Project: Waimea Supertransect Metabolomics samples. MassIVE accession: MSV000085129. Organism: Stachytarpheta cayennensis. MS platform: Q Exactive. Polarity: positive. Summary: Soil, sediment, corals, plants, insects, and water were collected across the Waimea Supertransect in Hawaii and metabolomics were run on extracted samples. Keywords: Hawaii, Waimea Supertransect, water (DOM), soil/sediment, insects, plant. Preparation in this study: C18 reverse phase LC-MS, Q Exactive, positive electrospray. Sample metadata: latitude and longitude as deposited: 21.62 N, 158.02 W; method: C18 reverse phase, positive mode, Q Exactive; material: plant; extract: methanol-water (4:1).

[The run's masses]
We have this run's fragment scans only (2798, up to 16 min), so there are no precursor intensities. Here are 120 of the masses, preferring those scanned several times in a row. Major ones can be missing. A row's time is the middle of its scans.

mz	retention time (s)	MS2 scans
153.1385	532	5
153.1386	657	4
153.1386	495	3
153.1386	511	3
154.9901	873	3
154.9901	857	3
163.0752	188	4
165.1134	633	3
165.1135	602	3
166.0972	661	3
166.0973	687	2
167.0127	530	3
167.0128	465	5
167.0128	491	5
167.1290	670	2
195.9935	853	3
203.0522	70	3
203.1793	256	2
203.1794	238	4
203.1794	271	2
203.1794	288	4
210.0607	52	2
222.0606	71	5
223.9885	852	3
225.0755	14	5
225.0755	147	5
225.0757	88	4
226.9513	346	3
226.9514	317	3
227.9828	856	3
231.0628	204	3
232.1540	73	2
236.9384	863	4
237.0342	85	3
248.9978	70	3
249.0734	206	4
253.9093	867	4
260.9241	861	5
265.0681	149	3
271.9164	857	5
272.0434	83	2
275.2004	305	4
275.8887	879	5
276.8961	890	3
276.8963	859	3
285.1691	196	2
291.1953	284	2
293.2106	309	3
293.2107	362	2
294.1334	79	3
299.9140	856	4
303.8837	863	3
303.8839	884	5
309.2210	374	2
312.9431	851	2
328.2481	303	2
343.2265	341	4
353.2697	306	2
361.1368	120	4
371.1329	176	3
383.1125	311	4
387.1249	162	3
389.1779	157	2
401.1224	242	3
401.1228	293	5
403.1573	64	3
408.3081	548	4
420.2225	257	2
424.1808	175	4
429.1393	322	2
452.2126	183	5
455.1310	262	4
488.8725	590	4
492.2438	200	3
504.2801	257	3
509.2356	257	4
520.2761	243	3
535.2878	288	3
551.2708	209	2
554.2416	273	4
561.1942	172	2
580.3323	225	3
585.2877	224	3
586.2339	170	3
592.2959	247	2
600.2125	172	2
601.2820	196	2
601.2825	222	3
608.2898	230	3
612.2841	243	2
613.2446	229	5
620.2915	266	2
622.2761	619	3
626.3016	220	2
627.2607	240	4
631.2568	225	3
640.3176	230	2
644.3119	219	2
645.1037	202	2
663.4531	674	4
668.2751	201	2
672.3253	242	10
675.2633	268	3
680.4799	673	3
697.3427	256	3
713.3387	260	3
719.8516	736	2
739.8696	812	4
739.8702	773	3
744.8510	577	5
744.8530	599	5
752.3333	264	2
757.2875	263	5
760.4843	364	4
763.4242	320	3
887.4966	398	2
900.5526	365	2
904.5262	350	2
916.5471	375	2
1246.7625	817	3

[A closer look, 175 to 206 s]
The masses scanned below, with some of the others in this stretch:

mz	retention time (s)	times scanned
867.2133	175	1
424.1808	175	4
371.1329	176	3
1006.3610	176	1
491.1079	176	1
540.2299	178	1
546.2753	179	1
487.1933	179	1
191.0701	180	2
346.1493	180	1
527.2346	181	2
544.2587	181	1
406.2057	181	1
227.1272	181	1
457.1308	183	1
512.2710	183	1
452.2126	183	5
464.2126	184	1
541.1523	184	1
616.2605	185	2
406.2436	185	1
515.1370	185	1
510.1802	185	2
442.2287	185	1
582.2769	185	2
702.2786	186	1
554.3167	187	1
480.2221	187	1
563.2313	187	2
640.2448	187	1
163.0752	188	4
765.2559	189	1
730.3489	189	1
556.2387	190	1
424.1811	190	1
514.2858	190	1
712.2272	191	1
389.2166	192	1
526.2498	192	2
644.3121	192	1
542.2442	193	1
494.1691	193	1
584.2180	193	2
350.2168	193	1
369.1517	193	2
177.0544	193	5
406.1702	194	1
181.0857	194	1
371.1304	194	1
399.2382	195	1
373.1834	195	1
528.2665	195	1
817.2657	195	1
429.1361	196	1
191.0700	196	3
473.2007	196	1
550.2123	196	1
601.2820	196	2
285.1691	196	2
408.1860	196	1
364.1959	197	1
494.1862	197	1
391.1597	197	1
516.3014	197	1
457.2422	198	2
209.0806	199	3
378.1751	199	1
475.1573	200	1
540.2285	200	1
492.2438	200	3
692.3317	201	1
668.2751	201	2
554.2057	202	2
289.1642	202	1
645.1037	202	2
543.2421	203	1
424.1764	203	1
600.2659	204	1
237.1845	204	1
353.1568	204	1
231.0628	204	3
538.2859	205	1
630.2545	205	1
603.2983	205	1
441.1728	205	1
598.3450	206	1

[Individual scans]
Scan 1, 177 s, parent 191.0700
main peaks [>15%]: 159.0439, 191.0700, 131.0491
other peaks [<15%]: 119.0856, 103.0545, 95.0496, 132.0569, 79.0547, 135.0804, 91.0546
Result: Level 3: related to the [M+H-H2O]+ ion of Sinapyl alcohol, COc1cc(C=CCO)cc(OC)c1O, with -H2 (-2.0157 Da). 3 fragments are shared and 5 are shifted. That gives C11H11O3+. The formula is firmer than the structure.
Peak formulas, by exact mass: m/z 79.0547 C6H7+ | m/z 91.0546 C7H7+ | m/z 95.0496 C6H7O+ (loss of C5H4O2) | m/z 103.0545 C8H7+ (loss of C3H4O3) | m/z 119.0856 C9H11+ (loss of C2O3) | m/z 131.0491 C9H7O+ (loss of C2H4O2) | m/z 135.0804 C9H11O+ (loss of C2O2) | m/z 159.0439 C10H7O2+ (loss of CH4O) | m/z 191.0700 C11H11O3+ precursor

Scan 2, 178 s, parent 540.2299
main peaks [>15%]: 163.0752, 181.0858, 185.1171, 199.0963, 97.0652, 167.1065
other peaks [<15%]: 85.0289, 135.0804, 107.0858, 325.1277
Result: Likely formula C22H34O14 ([M+NH4]+, ion C22H38NO14+). Estimated probability 0.93.
Peak formulas, by exact mass: m/z 85.0289 C4H5O2+ | m/z 97.0652 C6H9O+ | m/z 107.0858 C8H11+ | m/z 135.0804 C9H11O+ | m/z 163.0752 C10H11O2+ | m/z 167.1065 C10H15O2+ | m/z 181.0858 C10H13O3+ | m/z 185.1171 C10H17O3+ | m/z 199.0963 C10H15O4+

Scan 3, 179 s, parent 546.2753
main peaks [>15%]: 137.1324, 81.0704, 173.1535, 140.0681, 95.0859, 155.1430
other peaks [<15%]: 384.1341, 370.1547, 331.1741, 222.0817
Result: Likely formula C22H40O14 ([M+NH4]+, ion C22H44NO14+). Estimated probability 0.79.
Peak formulas, by exact mass: m/z 81.0704 C6H9+ | m/z 95.0859 C7H11+ | m/z 137.1324 C10H17+ | m/z 155.1430 C10H19O+ | m/z 173.1535 C10H21O2+

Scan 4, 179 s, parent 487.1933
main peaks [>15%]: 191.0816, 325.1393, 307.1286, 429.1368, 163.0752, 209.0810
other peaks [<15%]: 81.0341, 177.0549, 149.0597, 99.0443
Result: Best ion formula, uncertain: C24H32NaO9+. Another ion of the same compound would help confirm this.

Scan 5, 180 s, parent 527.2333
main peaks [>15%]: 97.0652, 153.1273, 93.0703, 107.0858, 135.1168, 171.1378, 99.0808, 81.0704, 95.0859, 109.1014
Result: Composition C22H39O14+; not identified further. Another ion of the same compound would help confirm this. Estimated probability 0.94.
Peak formulas, by exact mass: m/z 81.0704 C6H9+ | m/z 93.0703 C7H9+ | m/z 95.0859 C7H11+ | m/z 97.0652 C6H9O+ | m/z 99.0808 C6H11O+ | m/z 107.0858 C8H11+ | m/z 109.1014 C8H13+ | m/z 135.1168 C10H15+ | m/z 153.1273 C10H17O+ | m/z 171.1378 C10H19O2+

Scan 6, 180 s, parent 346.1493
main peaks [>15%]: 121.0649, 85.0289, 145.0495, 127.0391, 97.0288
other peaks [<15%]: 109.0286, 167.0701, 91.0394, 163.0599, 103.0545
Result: Likely formula C15H20O8 ([M+NH4]+, ion C15H24NO8+). Estimated probability 1.00.
Peak formulas, by exact mass: m/z 85.0289 C4H5O2+ | m/z 91.0394 C3H7O3+ | m/z 97.0288 C5H5O2+ | m/z 103.0545 C8H7+ | m/z 109.0286 C6H5O2+ | m/z 121.0649 C8H9O+ | m/z 127.0391 C6H7O3+ | m/z 145.0495 C6H9O4+ | m/z 163.0599 C6H11O5+ | m/z 167.0701 C9H11O3+
Structure candidates for C15H20O8 [M+NH4]+, most likely first: 3-phenyllactyl-glucose, O=C(OC1OC(CO)C(O)C(O)C1O)C(O)Cc1ccccc1: 0.14 | O=C(O)C(Cc1ccccc1)OC1OC(CO)C(O)C(O)C1O (in silico): 0.06 | O=C(O)C(COC1OC(CO)C(O)C(O)C1O)c1ccccc1: 0.03 | not listed: 0.77

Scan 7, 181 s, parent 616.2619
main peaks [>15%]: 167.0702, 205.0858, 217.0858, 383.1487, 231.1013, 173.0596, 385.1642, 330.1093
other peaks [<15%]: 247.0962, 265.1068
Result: Likely formula C28H38O14 ([M+NH4]+, ion C28H42NO14+). Estimated probability 0.99. Likely class: Lignan glycosides.
Peak formulas, by exact mass: m/z 167.0702 C9H11O3+ | m/z 173.0596 C11H9O2+ | m/z 205.0858 C12H13O3+ | m/z 217.0858 C13H13O3+ | m/z 231.1013 C14H15O3+ | m/z 247.0962 C14H15O4+ | m/z 265.1068 C14H17O5+ | m/z 330.1093 C18H18O6+•

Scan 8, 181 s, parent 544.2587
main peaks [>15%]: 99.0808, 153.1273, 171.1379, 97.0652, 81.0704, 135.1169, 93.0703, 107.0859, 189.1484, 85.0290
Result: Likely formula C22H38O14 ([M+NH4]+, ion C22H42NO14+). Estimated probability 0.96.
Peak formulas, by exact mass: m/z 81.0704 C6H9+ | m/z 85.0290 C4H5O2+ | m/z 93.0703 C7H9+ | m/z 97.0652 C6H9O+ | m/z 99.0808 C6H11O+ | m/z 107.0859 C8H11+ | m/z 135.1169 C10H15+ | m/z 153.1273 C10H17O+ | m/z 171.1379 C10H19O2+ | m/z 189.1484 C10H21O3+

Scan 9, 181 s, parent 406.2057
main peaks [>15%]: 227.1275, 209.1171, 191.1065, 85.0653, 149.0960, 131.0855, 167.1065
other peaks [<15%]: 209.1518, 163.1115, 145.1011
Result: Level 3: C18H28O9 | [M+NH4]+ | 12:4+3O fatty acyl hexoside or isomer | O=C(O)CC1CCC(=O)C1CC=CCCOC1OC(CO)C(O)C(O)C1O.
Peak formulas, by exact mass: m/z 85.0653 C5H9O+ | m/z 131.0855 C10H11+ | m/z 145.1011 C11H13+ | m/z 149.0960 C10H13O+ | m/z 163.1115 C11H15O+ | m/z 167.1065 C10H15O2+ | m/z 191.1065 C12H15O2+ | m/z 209.1171 C12H17O3+ | m/z 227.1275 C12H19O4+

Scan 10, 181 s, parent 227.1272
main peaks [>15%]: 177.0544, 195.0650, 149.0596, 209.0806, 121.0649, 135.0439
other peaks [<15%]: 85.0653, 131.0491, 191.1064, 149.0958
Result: Likely formula C12H18O4 ([M+H]+, ion C12H19O4+). Much of the strong signal is not assigned to this ion.

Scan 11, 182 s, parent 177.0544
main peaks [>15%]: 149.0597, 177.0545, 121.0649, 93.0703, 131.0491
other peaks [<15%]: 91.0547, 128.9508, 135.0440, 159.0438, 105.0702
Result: Composition C10H9O3+; not identified further. Estimated probability 1.00. Likely class: Benzofurans.
Peak formulas, by exact mass: m/z 91.0547 C7H7+ (loss of C3H2O3) | m/z 93.0703 C7H9+ (loss of C3O3) | m/z 105.0702 C8H9+ (loss of C2O3) | m/z 121.0649 C8H9O+ (loss of C2O2) | m/z 131.0491 C9H7O+ (loss of CH2O2) | m/z 135.0440 C8H7O2+ (loss of C2H2O) | m/z 149.0597 C9H9O2+ (loss of CO) | m/z 159.0438 C10H7O2+ (loss of H2O) | m/z 177.0545 C10H9O3+ precursor

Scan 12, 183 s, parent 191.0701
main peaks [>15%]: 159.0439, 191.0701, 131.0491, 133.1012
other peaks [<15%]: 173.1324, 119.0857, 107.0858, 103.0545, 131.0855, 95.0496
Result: Composition C11H11O3+; not identified further. Estimated probability 0.99.
Peak formulas, by exact mass: m/z 95.0496 C6H7O+ (loss of C5H4O2) | m/z 103.0545 C8H7+ (loss of C3H4O3) | m/z 107.0858 C8H11+ (loss of C3O3) | m/z 119.0857 C9H11+ (loss of C2O3) | m/z 131.0491 C9H7O+ (loss of C2H4O2) | m/z 159.0439 C10H7O2+ (loss of CH4O) | m/z 191.0701 C11H11O3+ precursor

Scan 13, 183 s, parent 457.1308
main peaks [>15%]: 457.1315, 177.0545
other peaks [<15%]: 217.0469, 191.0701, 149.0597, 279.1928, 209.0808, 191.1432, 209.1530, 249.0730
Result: Likely formula C18H26O12 ([M+Na]+, ion C18H26NaO12+). Estimated probability 0.98. Likely class: Prenol lipids.
Peak formulas, by exact mass: m/z 149.0597 C9H9O2+ | m/z 177.0545 C10H9O3+ | m/z 191.0701 C11H11O3+ | m/z 191.1432 C13H19O+ | m/z 209.0808 C11H13O4+ | m/z 209.1530 C13H21O2+ | m/z 217.0469 C10H10NaO4+ | m/z 249.0730 C11H14NaO5+ | m/z 457.1315 C18H26NaO12+ precursor

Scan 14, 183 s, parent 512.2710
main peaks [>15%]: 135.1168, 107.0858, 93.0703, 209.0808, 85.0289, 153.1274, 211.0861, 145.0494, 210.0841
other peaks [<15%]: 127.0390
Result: Likely formula C22H38O12 ([M+NH4]+, ion C22H42NO12+). Estimated probability 0.96. Likely class: Prenol lipids.
Peak formulas, by exact mass: m/z 85.0289 C4H5O2+ | m/z 93.0703 C7H9+ | m/z 107.0858 C8H11+ | m/z 127.0390 C6H7O3+ | m/z 135.1168 C10H15+ | m/z 145.0494 C6H9O4+ | m/z 153.1274 C10H17O+ | m/z 209.0808 C11H13O4+

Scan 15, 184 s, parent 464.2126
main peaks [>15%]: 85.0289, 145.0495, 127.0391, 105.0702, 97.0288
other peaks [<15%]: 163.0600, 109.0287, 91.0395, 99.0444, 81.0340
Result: Likely formula C20H30O11 ([M+NH4]+, ion C20H34NO11+). Estimated probability 1.00. Likely class: Organooxygen compounds.
Peak formulas, by exact mass: m/z 85.0289 C4H5O2+ | m/z 91.0395 C3H7O3+ | m/z 97.0288 C5H5O2+ | m/z 99.0444 C5H7O2+ | m/z 105.0702 C8H9+ | m/z 109.0287 C6H5O2+ | m/z 127.0391 C6H7O3+ | m/z 145.0495 C6H9O4+ | m/z 163.0600 C6H11O5+
Structure candidates for C20H30O11 [M+NH4]+, most likely first: OCC1OC(OCC2OC(OCCc3ccccc3)C(O)C(O)C2O)C(O)C(O)C1O: 0.13 | Phenethyl sophoroside, OCC1OC(OC2C(OCCc3ccccc3)OC(CO)C(O)C2O)C(O)C(O)C1O: 0.07 | not listed: 0.80

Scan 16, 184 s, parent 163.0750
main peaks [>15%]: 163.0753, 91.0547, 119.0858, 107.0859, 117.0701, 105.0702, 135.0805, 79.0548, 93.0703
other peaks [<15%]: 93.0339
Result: Composition C10H11O2+; not identified further. May be an in-source fragment. Estimated probability 1.00.
Peak formulas, by exact mass: m/z 79.0548 C6H7+ (loss of C4H4O2) | m/z 91.0547 C7H7+ (loss of C3H4O2) | m/z 93.0339 C6H5O+ (loss of C4H6O) | m/z 93.0703 C7H9+ (loss of C3H2O2) | m/z 105.0702 C8H9+ (loss of C2H2O2) | m/z 107.0859 C8H11+ (loss of C2O2) | m/z 117.0701 C9H9+ (loss of CH2O2) | m/z 119.0858 C9H11+ (loss of CO2) | m/z 135.0805 C9H11O+ (loss of CO) | m/z 163.0753 C10H11O2+ precursor

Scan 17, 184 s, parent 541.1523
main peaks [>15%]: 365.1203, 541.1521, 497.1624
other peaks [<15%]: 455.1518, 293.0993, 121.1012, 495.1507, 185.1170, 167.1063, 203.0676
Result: Likely formula C22H30O14 ([M+Na]+, ion C22H30NaO14+). Estimated probability 0.97.
Peak formulas, by exact mass: m/z 293.0993 C13H18NaO6+ | m/z 365.1203 C16H22NaO8+ | m/z 455.1518 C19H28NaO11+ (loss of C3H2O3) | m/z 497.1624 C21H30NaO12+ (loss of CO2) | m/z 541.1521 C22H30NaO14+ precursor

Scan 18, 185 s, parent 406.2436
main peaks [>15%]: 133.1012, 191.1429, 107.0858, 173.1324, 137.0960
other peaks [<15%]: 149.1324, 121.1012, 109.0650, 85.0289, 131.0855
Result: Likely formula C19H32O8 ([M+NH4]+, ion C19H36NO8+). Estimated probability 0.98. Likely class: Prenol lipids.
Peak formulas, by exact mass: m/z 85.0289 C4H5O2+ | m/z 107.0858 C8H11+ | m/z 109.0650 C7H9O+ | m/z 121.1012 C9H13+ | m/z 131.0855 C10H11+ | m/z 133.1012 C10H13+ | m/z 137.0960 C9H13O+ | m/z 149.1324 C11H17+ | m/z 173.1324 C13H17+ | m/z 191.1429 C13H19O+

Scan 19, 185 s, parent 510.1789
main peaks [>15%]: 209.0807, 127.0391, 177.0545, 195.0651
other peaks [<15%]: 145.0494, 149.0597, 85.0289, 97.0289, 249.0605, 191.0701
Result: Likely formula C20H28O14 ([M+NH4]+, ion C20H32NO14+). Estimated probability 0.99.
Peak formulas, by exact mass: m/z 85.0289 C4H5O2+ | m/z 127.0391 C6H7O3+ | m/z 145.0494 C6H9O4+ | m/z 149.0597 C9H9O2+ | m/z 177.0545 C10H9O3+ | m/z 195.0651 C10H11O4+ | m/z 209.0807 C11H13O4+
Structure candidates for C20H28O14 [M+NH4]+, most likely first: COC(=O)C1=COC(OC2OC(COC(=O)CC(=O)O)C(O)C(O)C2O)C2C1C(O)CC2(C)O (in silico): 0.13 | not listed: 0.87

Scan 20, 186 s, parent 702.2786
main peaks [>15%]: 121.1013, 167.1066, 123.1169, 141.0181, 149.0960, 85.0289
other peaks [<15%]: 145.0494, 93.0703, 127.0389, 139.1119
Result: Ranked ion formulas (unconfirmed): C28H48NO19+ 0.32; C32H48NO14S+ 0.13. Low-mass fragments fit 149.0960 C10H13O+, 139.1119 C9H15O+, 127.0389 C6H7O3+, 123.1169 C9H15+, 121.1013 C9H13+, 93.0703 C7H9+, 85.0289 C4H5O2+.

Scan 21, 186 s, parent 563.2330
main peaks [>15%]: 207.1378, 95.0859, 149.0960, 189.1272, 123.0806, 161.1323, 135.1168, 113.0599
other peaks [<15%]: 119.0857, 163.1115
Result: Composition C25H39O14+; not identified further. Estimated probability 0.98.
Peak formulas, by exact mass: m/z 95.0859 C7H11+ | m/z 113.0599 C6H9O2+ | m/z 119.0857 C9H11+ | m/z 123.0806 C8H11O+ | m/z 135.1168 C10H15+ | m/z 149.0960 C10H13O+ | m/z 161.1323 C12H17+ | m/z 163.1115 C11H15O+ | m/z 189.1272 C13H17O+ | m/z 207.1378 C13H19O2+

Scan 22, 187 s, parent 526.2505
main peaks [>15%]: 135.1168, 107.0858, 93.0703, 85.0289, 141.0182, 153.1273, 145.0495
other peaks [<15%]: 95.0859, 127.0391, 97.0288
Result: Likely formula C22H36O13 ([M+NH4]+, ion C22H40NO13+). Estimated probability 0.97.
Peak formulas, by exact mass: m/z 85.0289 C4H5O2+ | m/z 93.0703 C7H9+ | m/z 95.0859 C7H11+ | m/z 97.0288 C5H5O2+ | m/z 107.0858 C8H11+ | m/z 127.0391 C6H7O3+ | m/z 135.1168 C10H15+ | m/z 141.0182 C6H5O4+ | m/z 145.0495 C6H9O4+ | m/z 153.1273 C10H17O+

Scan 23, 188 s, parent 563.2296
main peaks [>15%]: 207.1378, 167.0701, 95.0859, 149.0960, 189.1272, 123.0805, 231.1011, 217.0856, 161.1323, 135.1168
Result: Low-mass fragments fit 161.1323 C12H17+, 149.0960 C10H13O+, 135.1168 C10H15+, 123.0805 C8H11O+, 95.0859 C7H11+.

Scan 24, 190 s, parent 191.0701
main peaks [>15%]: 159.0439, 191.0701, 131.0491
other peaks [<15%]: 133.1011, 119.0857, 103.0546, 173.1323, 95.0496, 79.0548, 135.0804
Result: Composition C11H11O3+; not identified further. May be an in-source fragment. Estimated probability 1.00.
Peak formulas, by exact mass: m/z 95.0496 C6H7O+ (loss of C5H4O2) | m/z 103.0546 C8H7+ (loss of C3H4O3) | m/z 119.0857 C9H11+ (loss of C2O3) | m/z 131.0491 C9H7O+ (loss of C2H4O2) | m/z 159.0439 C10H7O2+ (loss of CH4O) | m/z 191.0701 C11H11O3+ precursor

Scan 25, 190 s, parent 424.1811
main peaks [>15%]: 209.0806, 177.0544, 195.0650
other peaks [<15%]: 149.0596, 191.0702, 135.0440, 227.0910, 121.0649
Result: Likely formula C17H26O11 ([M+NH4]+, ion C17H30NO11+). Estimated probability 0.99. Likely class: Prenol lipids.
Peak formulas, by exact mass: m/z 149.0596 C9H9O2+ | m/z 177.0544 C10H9O3+ | m/z 195.0650 C10H11O4+ | m/z 209.0806 C11H13O4+
Structure candidates for C17H26O11 [M+NH4]+, most likely first: Ipolamiide, COC(=O)C1=COC(OC2OC(CO)C(O)C(O)C2O)C2C(C)(O)CCC12O: 0.29 | 5,9-epi-penstemoside, COC(=O)C1=COC(OC2OC(CO)C(O)C(O)C2O)C2C(C)CC(O)C12O: 0.06 | Shanzhiside methyl ester, COC(=O)C1=COC(OC2OC(CO)C(O)C(O)C2O)C2C1C(O)CC2(C)O: 0.06 | not listed: 0.59

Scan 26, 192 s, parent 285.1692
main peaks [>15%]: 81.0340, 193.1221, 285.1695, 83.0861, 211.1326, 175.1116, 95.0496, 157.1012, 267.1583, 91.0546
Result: Composition C15H25O5+; not identified further. Estimated probability 1.00. Likely class: Fatty Acyls.
Peak formulas, by exact mass: m/z 81.0340 C5H5O+ | m/z 83.0861 C6H11+ | m/z 91.0546 C7H7+ | m/z 95.0496 C6H7O+ | m/z 157.1012 C12H13+ | m/z 175.1116 C12H15O+ | m/z 193.1221 C12H17O2+ (loss of C3H8O3) | m/z 211.1326 C12H19O3+ (loss of C3H6O2) | m/z 285.1695 C15H25O5+ precursor

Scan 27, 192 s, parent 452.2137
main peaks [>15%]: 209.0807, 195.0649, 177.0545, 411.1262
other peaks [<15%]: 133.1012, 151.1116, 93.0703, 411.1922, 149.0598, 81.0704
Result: Likely formula C19H30O11 ([M+NH4]+, ion C19H34NO11+). Estimated probability 0.97.
Peak formulas, by exact mass: m/z 81.0704 C6H9+ | m/z 93.0703 C7H9+ | m/z 133.1012 C10H13+ | m/z 149.0598 C9H9O2+ | m/z 151.1116 C10H15O+ | m/z 177.0545 C10H9O3+ | m/z 195.0649 C10H11O4+ | m/z 209.0807 C11H13O4+

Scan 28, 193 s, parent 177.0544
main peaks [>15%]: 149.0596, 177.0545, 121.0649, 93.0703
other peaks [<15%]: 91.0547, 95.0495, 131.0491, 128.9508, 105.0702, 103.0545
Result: Composition C10H9O3+; not identified further. Estimated probability 1.00. Likely class: Benzofurans.
Peak formulas, by exact mass: m/z 91.0547 C7H7+ (loss of C3H2O3) | m/z 93.0703 C7H9+ (loss of C3O3) | m/z 95.0495 C6H7O+ (loss of C4H2O2) | m/z 105.0702 C8H9+ (loss of C2O3) | m/z 121.0649 C8H9O+ (loss of C2O2) | m/z 131.0491 C9H7O+ (loss of CH2O2) | m/z 149.0596 C9H9O2+ (loss of CO) | m/z 177.0545 C10H9O3+ precursor

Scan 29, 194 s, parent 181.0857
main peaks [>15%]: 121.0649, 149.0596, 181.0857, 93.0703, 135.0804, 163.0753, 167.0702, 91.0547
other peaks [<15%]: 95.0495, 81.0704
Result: Level 3: related to the [M+H-H2O]+ ion of Vanylglycol, COc1cc(C(O)CO)ccc1O, with +CH2 (+14.0157 Da). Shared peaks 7, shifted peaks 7. That gives C10H13O3+. Reads as one more CH2 (methylated form or homolog). The formula is firmer than the structure.
Peak formulas, by exact mass: m/z 81.0704 C6H9+ | m/z 91.0547 C7H7+ (loss of C3H6O3) | m/z 93.0703 C7H9+ (loss of C3H4O3) | m/z 95.0495 C6H7O+ (loss of C4H6O2) | m/z 121.0649 C8H9O+ (loss of C2H4O2) | m/z 135.0804 C9H11O+ (loss of CH2O2) | m/z 149.0596 C9H9O2+ (loss of CH4O) | m/z 163.0753 C10H11O2+ (loss of H2O) | m/z 167.0702 C9H11O3+ (loss of CH2) | m/z 181.0857 C10H13O3+ precursor

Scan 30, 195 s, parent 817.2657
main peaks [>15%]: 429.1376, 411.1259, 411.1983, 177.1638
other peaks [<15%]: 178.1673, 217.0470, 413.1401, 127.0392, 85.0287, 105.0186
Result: Low-mass fragments fit 127.0392 C6H7O3+, 105.0186 C3H5O4+, 85.0287 C4H5O2+.

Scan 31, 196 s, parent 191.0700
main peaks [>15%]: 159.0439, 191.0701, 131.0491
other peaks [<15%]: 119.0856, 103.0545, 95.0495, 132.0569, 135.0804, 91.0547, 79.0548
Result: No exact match. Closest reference: Sinapyl alcohol, COc1cc(C=CCO)cc(OC)c1O ([M+H-H2O]+ 193.0859), shifted by -2.0157 (-H2). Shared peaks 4, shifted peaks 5. That gives C11H11O3+. The link is tentative.
Peak formulas, by exact mass: m/z 79.0548 C6H7+ | m/z 91.0547 C7H7+ | m/z 95.0495 C6H7O+ (loss of C5H4O2) | m/z 103.0545 C8H7+ (loss of C3H4O3) | m/z 119.0856 C9H11+ (loss of C2O3) | m/z 131.0491 C9H7O+ (loss of C2H4O2) | m/z 135.0804 C9H11O+ (loss of C2O2) | m/z 159.0439 C10H7O2+ (loss of CH4O) | m/z 191.0701 C11H11O3+ precursor

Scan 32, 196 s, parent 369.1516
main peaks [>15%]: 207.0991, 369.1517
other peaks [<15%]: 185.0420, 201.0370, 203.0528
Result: Likely formula C16H26O8 ([M+Na]+, ion C16H26NaO8+). Estimated probability 1.00.
Peak formulas, by exact mass: m/z 185.0420 C6H10NaO5+ | m/z 207.0991 C10H16NaO3+ | m/z 369.1517 C16H26NaO8+ precursor

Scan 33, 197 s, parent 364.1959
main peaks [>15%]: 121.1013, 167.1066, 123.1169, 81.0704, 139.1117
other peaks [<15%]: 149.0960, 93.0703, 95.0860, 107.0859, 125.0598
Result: Appears at about the same time as scan 32, and together they fit one molecule, C16H26O8, as [M+Na]+ there and [M+NH4]+ here. That would make the ion C16H30NO8+.
Peak formulas, by exact mass: m/z 81.0704 C6H9+ | m/z 93.0703 C7H9+ | m/z 95.0860 C7H11+ | m/z 107.0859 C8H11+ | m/z 121.1013 C9H13+ | m/z 123.1169 C9H15+ | m/z 125.0598 C7H9O2+ | m/z 139.1117 C9H15O+ | m/z 149.0960 C10H13O+ | m/z 167.1066 C10H15O2+

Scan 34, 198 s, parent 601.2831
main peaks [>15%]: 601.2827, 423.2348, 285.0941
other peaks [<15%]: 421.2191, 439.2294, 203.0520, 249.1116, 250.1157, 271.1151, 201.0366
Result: Likely formula C27H46O13 ([M+Na]+, ion C27H46NaO13+). Estimated probability 0.99.
Peak formulas, by exact mass: m/z 249.1116 C14H17O4+ | m/z 271.1151 C11H20NaO6+ | m/z 285.0941 C11H18NaO7+ | m/z 421.2191 C21H34NaO7+ | m/z 423.2348 C21H36NaO7+ | m/z 439.2294 C21H36NaO8+ | m/z 601.2827 C27H46NaO13+ precursor
Structure candidates for C27H46O13 [M+Na]+, most likely first: CC(=CCOC1OC(CO)C(O)C(O)C1O)CCC=C(C)C(O)CC=C(C)COC1OC(CO)C(O)C(O)C1O (in silico): 0.14 | not listed: 0.86

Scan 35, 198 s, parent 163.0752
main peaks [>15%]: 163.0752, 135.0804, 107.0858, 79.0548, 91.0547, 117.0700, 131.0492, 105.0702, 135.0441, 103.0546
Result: Composition C10H11O2+; not identified further. Estimated probability 1.00.
Peak formulas, by exact mass: m/z 79.0548 C6H7+ (loss of C4H4O2) | m/z 91.0547 C7H7+ (loss of C3H4O2) | m/z 103.0546 C8H7+ (loss of C2H4O2) | m/z 105.0702 C8H9+ (loss of C2H2O2) | m/z 107.0858 C8H11+ (loss of C2O2) | m/z 117.0700 C9H9+ (loss of CH2O2) | m/z 131.0492 C9H7O+ (loss of CH4O) | m/z 135.0441 C8H7O2+ (loss of C2H4) | m/z 135.0804 C9H11O+ (loss of CO) | m/z 163.0752 C10H11O2+ precursor

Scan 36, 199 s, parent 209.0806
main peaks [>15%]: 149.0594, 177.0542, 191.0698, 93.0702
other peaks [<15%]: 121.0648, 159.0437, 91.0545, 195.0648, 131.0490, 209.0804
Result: Composition C11H13O4+; not identified further. May be an in-source fragment. Estimated probability 1.00.
Peak formulas, by exact mass: m/z 91.0545 C7H7+ | m/z 93.0702 C7H9+ | m/z 121.0648 C8H9O+ (loss of C3H4O3) | m/z 149.0594 C9H9O2+ (loss of C2H4O2) | m/z 159.0437 C10H7O2+ | m/z 177.0542 C10H9O3+ (loss of CH4O) | m/z 191.0698 C11H11O3+ (loss of H2O) | m/z 195.0648 C10H11O4+ (loss of CH2) | m/z 209.0804 C11H13O4+ precursor

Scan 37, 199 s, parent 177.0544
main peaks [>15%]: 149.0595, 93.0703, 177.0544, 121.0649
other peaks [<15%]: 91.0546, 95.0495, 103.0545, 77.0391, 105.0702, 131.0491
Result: Composition C10H9O3+; not identified further. Estimated probability 1.00.
Peak formulas, by exact mass: m/z 91.0546 C7H7+ (loss of C3H2O3) | m/z 93.0703 C7H9+ (loss of C3O3) | m/z 121.0649 C8H9O+ (loss of C2O2) | m/z 149.0595 C9H9O2+ (loss of CO) | m/z 177.0544 C10H9O3+ precursor

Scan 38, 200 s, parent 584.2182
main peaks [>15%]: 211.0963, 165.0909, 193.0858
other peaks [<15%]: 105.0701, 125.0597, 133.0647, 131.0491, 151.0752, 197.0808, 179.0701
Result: Likely formula C23H34O16 ([M+NH4]+, ion C23H38NO16+). Estimated probability 0.99.
Peak formulas, by exact mass: m/z 105.0701 C8H9+ | m/z 125.0597 C7H9O2+ | m/z 131.0491 C9H7O+ | m/z 133.0647 C9H9O+ | m/z 151.0752 C9H11O2+ | m/z 165.0909 C10H13O2+ | m/z 193.0858 C11H13O3+ | m/z 197.0808 C10H13O4+ | m/z 211.0963 C11H15O4+

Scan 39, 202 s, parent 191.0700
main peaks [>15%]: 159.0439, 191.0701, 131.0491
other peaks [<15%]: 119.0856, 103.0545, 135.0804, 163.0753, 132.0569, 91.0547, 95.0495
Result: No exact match. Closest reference: Sinapyl alcohol, COc1cc(C=CCO)cc(OC)c1O ([M+H-H2O]+ 193.0859), shifted by -2.0157 (-H2). (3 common, 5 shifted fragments) Ion formula C11H11O3+. The formula is firmer than the structure.
Peak formulas, by exact mass: m/z 91.0547 C7H7+ | m/z 95.0495 C6H7O+ (loss of C5H4O2) | m/z 103.0545 C8H7+ (loss of C3H4O3) | m/z 119.0856 C9H11+ (loss of C2O3) | m/z 131.0491 C9H7O+ (loss of C2H4O2) | m/z 135.0804 C9H11O+ (loss of C2O2) | m/z 159.0439 C10H7O2+ (loss of CH4O) | m/z 163.0753 C10H11O2+ (loss of CO) | m/z 191.0701 C11H11O3+ precursor

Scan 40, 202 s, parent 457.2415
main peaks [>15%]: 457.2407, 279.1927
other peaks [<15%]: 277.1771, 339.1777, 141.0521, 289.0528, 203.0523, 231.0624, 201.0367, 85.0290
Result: Likely formula C21H38O9 ([M+Na]+, ion C21H38NaO9+). Estimated probability 0.78.
Peak formulas, by exact mass: m/z 85.0290 C4H5O2+ | m/z 141.0521 C5H10NaO3+ | m/z 201.0367 C6H10NaO6+ | m/z 203.0523 C6H12NaO6+ | m/z 277.1771 C15H26NaO3+ | m/z 279.1927 C15H28NaO3+ | m/z 289.0528 C9H14NaO9+ | m/z 339.1777 C16H28NaO6+ | m/z 457.2407 C21H38NaO9+ precursor
Structure candidates for C21H38O9 [M+Na]+, most likely first: C=CC(C)(CCC=C(C)CC(O)C(O)C(C)(C)O)OC1OC(CO)C(O)C(O)C1O (in silico): 0.15 | CC(=CCOC1OC(CO)C(O)C(O)C1O)CCC=C(C)CC(O)C(O)C(C)(C)O (in silico): 0.03 | not listed: 0.82

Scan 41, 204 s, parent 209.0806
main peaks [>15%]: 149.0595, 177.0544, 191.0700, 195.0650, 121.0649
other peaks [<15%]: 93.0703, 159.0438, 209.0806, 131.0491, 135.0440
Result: Composition C11H13O4+; not identified further. Estimated probability 1.00.
Peak formulas, by exact mass: m/z 93.0703 C7H9+ | m/z 121.0649 C8H9O+ (loss of C3H4O3) | m/z 131.0491 C9H7O+ (loss of C2H6O3) | m/z 135.0440 C8H7O2+ (loss of C3H6O2) | m/z 149.0595 C9H9O2+ (loss of C2H4O2) | m/z 159.0438 C10H7O2+ | m/z 177.0544 C10H9O3+ (loss of CH4O) | m/z 191.0700 C11H11O3+ (loss of H2O) | m/z 195.0650 C10H11O4+ (loss of CH2) | m/z 209.0806 C11H13O4+ precursor

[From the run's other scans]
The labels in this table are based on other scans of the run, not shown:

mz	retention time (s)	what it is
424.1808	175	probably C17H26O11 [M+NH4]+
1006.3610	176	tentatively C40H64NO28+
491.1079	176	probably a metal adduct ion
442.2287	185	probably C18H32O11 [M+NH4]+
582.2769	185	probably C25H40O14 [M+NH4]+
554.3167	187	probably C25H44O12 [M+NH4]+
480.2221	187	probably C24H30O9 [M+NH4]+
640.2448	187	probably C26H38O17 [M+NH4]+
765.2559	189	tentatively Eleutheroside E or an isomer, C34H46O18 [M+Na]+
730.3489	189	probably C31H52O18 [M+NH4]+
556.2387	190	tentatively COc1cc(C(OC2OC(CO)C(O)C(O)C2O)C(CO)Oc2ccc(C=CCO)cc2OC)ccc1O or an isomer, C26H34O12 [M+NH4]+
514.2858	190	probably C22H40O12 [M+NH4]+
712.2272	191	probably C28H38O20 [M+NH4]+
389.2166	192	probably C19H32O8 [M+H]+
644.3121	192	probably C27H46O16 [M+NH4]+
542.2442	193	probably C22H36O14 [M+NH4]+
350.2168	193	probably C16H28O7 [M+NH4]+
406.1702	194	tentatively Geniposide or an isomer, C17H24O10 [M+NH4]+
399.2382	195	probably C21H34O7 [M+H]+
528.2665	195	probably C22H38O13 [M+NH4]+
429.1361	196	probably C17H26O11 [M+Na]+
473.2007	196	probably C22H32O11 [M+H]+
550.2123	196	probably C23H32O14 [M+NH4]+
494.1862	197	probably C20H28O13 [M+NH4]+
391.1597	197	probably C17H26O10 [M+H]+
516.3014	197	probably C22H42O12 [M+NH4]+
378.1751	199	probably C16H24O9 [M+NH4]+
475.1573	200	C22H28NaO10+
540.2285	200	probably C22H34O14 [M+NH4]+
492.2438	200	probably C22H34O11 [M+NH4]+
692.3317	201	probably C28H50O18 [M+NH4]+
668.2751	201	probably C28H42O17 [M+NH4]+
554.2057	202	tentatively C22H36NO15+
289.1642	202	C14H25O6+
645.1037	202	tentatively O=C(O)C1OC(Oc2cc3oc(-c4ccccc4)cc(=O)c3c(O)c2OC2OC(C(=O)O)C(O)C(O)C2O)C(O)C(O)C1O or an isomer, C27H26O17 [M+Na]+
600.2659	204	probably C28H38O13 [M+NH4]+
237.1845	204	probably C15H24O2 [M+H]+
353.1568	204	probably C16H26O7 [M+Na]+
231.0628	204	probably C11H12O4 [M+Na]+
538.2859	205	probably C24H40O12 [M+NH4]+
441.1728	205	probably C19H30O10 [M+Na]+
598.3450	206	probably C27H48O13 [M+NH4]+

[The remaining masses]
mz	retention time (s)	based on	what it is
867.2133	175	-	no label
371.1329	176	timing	probably [M+H-2H2O]+ of the molecule that gives 424.1808 (C17H26O11)
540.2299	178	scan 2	probably C22H34O14 [M+NH4]+
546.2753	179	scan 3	probably C22H40O14 [M+NH4]+
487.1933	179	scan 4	tentatively C24H32NaO9+
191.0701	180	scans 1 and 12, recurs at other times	C11H11O3+ (perhaps background, or a peak's tail)
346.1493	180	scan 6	probably C15H20O8 [M+NH4]+
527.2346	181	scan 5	probably C22H39O14+
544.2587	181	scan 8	probably C22H38O14 [M+NH4]+
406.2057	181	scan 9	tentatively 12:4+3O fatty acyl hexoside or an isomer, C18H28O9 [M+NH4]+
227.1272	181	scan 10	probably C12H18O4 [M+H]+ (the spectrum may be mixed)
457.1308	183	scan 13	probably C18H26O12 [M+Na]+
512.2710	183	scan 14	probably C22H38O12 [M+NH4]+
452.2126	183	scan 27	probably C19H30O11 [M+NH4]+
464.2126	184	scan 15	probably C20H30O11 [M+NH4]+
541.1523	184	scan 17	probably C22H30O14 [M+Na]+
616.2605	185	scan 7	probably C28H38O14 [M+NH4]+
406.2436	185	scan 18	probably C19H32O8 [M+NH4]+
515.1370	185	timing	probably [M+Na]+ of the molecule that gives 510.1802 (C20H28O14)
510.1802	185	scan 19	probably C20H28O14 [M+NH4]+
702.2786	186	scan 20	no label
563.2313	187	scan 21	C25H39O14+
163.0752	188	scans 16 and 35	C10H11O2+
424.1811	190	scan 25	probably C17H26O11 [M+NH4]+
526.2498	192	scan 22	probably C22H36O13 [M+NH4]+
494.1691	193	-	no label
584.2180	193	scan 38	probably C23H34O16 [M+NH4]+
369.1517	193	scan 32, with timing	probably [M+Na]+ of the molecule that gives 364.1959 (C16H26O8)
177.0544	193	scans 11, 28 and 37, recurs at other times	C10H9O3+ (perhaps background, or a peak's tail)
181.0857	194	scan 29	C10H13O3+
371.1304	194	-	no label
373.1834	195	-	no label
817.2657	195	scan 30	no label
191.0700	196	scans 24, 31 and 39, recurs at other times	C11H11O3+ (perhaps background, or a peak's tail)
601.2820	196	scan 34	probably C27H46O13 [M+Na]+
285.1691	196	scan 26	C15H25O5+
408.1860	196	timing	probably [M+NH4]+ of the molecule that gives 391.1597 (C17H26O10)
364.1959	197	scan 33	probably C16H26O8 [M+NH4]+
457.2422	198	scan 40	probably C21H38O9 [M+Na]+
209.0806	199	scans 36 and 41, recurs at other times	C11H13O4+ (perhaps background, or a peak's tail)
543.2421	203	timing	probably [M+Na]+ of the molecule that gives 538.2859 (C24H40O12)
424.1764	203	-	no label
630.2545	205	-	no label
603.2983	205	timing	probably [M+Na]+ of the molecule that gives 598.3450 (C27H48O13)

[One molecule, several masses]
- At 175 s, 2 masses probably come from one molecule, C17H26O11: 424.1808 [M+NH4]+ and 371.1329 [M+H-2H2O]+.
- At 185 s, 2 masses probably come from one molecule, C20H28O14: 510.1802 [M+NH4]+ and 515.1370 [M+Na]+.
- At 197 s, 2 masses probably come from one molecule, C16H26O8: 364.1959 [M+NH4]+ and 369.1517 [M+Na]+.
- At 197 s, 2 masses probably come from one molecule, C17H26O10: 391.1597 [M+H]+ and 408.1860 [M+NH4]+.
- At 205 s, 2 masses probably come from one molecule, C24H40O12: 538.2859 [M+NH4]+ and 543.2421 [M+Na]+.
- At 206 s, 2 masses probably come from one molecule, C27H48O13: 598.3450 [M+NH4]+ and 603.2983 [M+Na]+.